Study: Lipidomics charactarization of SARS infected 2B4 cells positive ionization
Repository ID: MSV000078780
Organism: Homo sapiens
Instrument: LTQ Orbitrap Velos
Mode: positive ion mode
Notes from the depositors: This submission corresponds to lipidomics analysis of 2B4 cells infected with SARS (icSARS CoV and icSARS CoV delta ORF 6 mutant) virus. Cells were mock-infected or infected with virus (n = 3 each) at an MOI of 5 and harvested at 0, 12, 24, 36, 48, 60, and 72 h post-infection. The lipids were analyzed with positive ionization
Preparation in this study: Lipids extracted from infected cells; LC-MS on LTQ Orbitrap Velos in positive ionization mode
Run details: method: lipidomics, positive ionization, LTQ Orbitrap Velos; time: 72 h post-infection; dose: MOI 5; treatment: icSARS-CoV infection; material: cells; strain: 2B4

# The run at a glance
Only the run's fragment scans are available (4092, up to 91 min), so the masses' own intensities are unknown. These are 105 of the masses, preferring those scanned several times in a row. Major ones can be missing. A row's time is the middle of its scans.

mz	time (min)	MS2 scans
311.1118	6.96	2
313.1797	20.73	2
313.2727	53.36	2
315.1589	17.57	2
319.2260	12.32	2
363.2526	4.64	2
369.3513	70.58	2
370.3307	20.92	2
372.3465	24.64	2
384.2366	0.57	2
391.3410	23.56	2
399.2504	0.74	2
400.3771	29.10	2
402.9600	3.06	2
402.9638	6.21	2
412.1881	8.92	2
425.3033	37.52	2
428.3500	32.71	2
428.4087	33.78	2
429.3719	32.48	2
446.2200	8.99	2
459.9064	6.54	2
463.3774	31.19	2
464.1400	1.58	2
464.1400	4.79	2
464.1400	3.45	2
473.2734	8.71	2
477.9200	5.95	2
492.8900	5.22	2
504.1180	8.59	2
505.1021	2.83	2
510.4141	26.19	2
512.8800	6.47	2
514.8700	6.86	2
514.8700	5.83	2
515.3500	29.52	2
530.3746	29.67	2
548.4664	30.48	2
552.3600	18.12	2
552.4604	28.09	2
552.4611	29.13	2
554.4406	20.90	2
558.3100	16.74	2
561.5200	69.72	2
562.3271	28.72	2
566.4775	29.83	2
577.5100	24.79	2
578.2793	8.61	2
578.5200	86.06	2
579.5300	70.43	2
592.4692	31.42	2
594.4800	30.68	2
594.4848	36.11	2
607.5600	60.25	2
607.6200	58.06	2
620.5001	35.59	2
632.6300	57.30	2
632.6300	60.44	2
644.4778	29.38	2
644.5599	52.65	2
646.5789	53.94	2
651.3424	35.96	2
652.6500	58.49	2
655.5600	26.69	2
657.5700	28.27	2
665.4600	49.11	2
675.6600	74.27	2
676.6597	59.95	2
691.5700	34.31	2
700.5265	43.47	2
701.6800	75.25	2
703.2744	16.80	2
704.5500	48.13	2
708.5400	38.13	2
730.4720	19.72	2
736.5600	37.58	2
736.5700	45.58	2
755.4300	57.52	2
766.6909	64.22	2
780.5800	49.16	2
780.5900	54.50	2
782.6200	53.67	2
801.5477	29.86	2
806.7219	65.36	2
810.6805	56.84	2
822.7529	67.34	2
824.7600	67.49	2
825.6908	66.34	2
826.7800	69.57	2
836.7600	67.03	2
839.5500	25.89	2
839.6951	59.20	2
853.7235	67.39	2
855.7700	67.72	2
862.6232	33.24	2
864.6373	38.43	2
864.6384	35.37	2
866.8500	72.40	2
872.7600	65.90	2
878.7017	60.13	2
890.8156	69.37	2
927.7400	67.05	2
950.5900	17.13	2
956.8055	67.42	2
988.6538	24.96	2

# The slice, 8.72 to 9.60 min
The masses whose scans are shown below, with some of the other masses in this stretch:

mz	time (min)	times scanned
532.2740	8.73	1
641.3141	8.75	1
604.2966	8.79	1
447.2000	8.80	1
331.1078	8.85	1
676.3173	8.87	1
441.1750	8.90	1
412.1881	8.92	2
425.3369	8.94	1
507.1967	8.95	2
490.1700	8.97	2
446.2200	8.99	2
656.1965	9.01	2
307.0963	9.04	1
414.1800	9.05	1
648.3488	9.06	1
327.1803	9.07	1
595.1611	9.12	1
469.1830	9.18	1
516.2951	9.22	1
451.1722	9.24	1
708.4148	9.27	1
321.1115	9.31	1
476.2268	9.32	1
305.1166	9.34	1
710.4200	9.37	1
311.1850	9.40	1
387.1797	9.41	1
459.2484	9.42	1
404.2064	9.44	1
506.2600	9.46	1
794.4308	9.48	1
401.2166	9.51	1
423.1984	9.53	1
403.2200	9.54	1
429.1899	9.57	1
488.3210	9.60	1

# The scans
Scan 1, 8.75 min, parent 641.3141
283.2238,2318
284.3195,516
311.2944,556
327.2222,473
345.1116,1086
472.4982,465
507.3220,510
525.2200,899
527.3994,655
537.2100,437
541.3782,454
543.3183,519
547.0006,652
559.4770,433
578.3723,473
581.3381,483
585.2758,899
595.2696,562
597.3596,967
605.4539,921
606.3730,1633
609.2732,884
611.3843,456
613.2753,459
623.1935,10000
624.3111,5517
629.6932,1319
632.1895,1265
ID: Tentative composition C30H50NaO13+. This ion alone may not settle the call.

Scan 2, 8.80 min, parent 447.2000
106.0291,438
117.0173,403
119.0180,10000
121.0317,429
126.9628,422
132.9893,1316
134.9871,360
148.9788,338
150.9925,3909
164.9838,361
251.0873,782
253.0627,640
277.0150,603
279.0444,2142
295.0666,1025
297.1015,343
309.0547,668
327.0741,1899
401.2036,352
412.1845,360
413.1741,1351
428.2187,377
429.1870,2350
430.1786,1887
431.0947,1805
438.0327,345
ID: The ion is C24H31O8+. This scan alone may not settle the call. Much of the strong signal is not assigned to this ion.

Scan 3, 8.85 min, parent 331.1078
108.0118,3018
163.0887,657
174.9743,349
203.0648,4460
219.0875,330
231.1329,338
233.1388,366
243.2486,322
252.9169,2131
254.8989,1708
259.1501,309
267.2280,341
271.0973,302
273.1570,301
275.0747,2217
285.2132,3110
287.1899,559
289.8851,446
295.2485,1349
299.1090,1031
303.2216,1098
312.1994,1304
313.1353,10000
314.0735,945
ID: Tentative composition C20H15N2O3+. This scan alone may not settle the call. Much of the strong signal is not assigned to this ion.

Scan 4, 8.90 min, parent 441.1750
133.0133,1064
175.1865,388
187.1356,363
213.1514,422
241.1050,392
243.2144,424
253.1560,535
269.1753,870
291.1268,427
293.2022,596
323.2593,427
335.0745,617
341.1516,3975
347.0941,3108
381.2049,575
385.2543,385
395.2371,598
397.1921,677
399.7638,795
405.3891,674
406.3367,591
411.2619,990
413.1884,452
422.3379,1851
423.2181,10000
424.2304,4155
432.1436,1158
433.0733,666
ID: Tentative composition C21H29O10+. This scan alone may not settle the call. Much of the strong signal is not assigned to this ion.

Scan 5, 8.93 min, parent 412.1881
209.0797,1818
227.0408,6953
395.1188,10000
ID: The ion is C21H31ClNO5+. This scan alone may not settle the call. Much of the strong signal is not assigned to this ion.

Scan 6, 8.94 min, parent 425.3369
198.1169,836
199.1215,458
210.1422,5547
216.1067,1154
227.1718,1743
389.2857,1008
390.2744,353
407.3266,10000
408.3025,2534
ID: Tentative composition C24H45N2O4+.

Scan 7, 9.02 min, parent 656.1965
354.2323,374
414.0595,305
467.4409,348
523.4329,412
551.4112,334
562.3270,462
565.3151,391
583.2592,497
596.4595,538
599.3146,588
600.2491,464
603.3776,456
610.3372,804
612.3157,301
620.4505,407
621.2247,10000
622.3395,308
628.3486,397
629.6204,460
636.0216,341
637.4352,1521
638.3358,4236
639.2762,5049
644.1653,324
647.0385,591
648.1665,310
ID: Tentative composition C32H34NO14+. This scan alone may not settle the call. Much of the strong signal is not assigned to this ion.

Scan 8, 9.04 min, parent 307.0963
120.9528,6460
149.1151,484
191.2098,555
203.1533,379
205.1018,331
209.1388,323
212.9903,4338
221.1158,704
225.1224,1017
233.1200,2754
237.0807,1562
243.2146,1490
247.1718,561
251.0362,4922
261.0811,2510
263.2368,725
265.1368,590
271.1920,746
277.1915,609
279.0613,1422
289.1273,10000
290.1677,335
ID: Tentative composition C19H15O4+. This scan alone may not settle the call. Much of the strong signal is not assigned to this ion.

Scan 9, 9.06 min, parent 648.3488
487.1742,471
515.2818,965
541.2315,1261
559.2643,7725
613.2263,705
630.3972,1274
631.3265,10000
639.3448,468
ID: Tentative composition C33H50N3O10+. This scan alone may not settle the call.

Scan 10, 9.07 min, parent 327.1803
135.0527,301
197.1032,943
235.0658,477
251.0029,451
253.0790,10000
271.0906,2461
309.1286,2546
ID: Tentative composition C17H27O6+. This scan alone may not settle the call. Much of the strong signal is not assigned to this ion.

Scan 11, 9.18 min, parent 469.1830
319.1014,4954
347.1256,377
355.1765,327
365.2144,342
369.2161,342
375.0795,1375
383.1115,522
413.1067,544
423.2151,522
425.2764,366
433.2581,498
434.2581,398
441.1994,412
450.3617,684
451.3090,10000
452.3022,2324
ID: Tentative composition C24H30NaO8+. This scan alone may not settle the call. Much of the strong signal is not assigned to this ion.

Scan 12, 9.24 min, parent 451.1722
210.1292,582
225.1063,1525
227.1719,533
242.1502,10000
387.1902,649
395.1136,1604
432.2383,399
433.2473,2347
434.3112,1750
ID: Tentative composition C24H28NaO7+. This ion alone may not settle the call.

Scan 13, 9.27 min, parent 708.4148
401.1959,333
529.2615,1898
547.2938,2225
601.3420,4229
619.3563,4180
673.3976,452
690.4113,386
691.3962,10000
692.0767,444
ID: Tentative composition C34H62NO14+. This scan alone may not settle the call.

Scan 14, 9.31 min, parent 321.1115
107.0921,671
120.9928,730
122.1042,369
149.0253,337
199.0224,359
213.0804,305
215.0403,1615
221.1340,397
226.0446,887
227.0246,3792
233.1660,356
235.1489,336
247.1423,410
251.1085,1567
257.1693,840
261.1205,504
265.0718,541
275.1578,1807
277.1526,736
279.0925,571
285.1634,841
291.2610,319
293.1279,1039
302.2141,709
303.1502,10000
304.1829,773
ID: The ion is C20H17O4+. This scan alone may not settle the call. Much of the strong signal is not assigned to this ion.

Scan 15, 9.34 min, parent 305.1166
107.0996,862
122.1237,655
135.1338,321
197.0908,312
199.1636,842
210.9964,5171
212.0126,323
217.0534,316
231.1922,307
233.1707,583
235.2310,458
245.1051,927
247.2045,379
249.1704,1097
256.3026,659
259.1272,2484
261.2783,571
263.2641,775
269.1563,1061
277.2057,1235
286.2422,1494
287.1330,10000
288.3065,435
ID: The ion is C20H17O3+. This scan alone may not settle the call. Much of the strong signal is not assigned to this ion.

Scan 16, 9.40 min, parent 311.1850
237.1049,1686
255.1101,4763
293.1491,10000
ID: Tentative composition C17H27O5+. This scan alone may not settle the call. Much of the strong signal is not assigned to this ion.

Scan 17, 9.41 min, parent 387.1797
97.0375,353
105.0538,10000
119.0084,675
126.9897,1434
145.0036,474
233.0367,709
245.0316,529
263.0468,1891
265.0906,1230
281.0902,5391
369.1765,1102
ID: Tentative composition C22H27O6+. This scan alone may not settle the call. Much of the strong signal is not assigned to this ion.

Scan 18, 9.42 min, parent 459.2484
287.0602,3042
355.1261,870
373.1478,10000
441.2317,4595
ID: The ion is C25H35N2O6+. This scan alone may not settle the call. Much of the strong signal is not assigned to this ion.

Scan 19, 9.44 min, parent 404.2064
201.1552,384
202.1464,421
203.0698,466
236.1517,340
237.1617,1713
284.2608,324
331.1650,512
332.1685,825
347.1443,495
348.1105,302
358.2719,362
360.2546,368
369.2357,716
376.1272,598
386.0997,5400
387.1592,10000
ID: Tentative composition C22H30NO6+. This scan alone may not settle the call. Much of the strong signal is not assigned to this ion.

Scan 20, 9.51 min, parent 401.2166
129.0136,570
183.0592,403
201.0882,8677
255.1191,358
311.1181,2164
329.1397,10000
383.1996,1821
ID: The ion is C20H33O8+. This scan alone may not settle the call. Much of the strong signal is not assigned to this ion.

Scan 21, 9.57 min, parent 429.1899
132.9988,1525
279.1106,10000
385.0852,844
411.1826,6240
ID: The ion is C24H29O7+. This scan alone may not settle the call. Much of the strong signal is not assigned to this ion.

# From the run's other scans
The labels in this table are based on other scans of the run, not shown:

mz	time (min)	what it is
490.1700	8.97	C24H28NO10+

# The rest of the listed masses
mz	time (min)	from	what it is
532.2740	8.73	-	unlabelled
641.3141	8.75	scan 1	tentatively C30H50NaO13+
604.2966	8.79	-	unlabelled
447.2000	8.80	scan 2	probably C24H31O8+ (the spectrum may be mixed)
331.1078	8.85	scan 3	tentatively C20H15N2O3+ (the spectrum may be mixed)
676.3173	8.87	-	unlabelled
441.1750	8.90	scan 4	tentatively C21H29O10+ (the spectrum may be mixed)
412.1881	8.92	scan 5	probably C21H31ClNO5+ (the spectrum may be mixed)
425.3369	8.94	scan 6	tentatively C24H45N2O4+
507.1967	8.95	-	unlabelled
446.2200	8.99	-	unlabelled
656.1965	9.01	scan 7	tentatively C32H34NO14+ (the spectrum may be mixed)
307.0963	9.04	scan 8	tentatively C19H15O4+ (the spectrum may be mixed)
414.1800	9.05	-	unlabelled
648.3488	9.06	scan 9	tentatively C33H50N3O10+
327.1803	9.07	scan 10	tentatively C17H27O6+ (the spectrum may be mixed)
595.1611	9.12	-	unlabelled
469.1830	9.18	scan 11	tentatively C24H30NaO8+ (the spectrum may be mixed)
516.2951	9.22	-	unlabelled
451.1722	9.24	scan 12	tentatively C24H28NaO7+
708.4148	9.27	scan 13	tentatively C34H62NO14+
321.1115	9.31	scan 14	probably C20H17O4+ (the spectrum may be mixed)
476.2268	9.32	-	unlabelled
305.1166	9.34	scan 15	probably C20H17O3+ (the spectrum may be mixed)
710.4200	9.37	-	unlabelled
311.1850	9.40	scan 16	tentatively C17H27O5+ (the spectrum may be mixed)
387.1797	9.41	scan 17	tentatively C22H27O6+ (the spectrum may be mixed)
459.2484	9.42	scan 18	probably C25H35N2O6+ (the spectrum may be mixed)
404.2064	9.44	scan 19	tentatively C22H30NO6+ (the spectrum may be mixed)
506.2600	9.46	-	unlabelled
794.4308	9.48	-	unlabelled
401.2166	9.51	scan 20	probably C20H33O8+ (the spectrum may be mixed)
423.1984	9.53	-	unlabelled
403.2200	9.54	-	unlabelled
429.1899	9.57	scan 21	probably C24H29O7+ (the spectrum may be mixed)
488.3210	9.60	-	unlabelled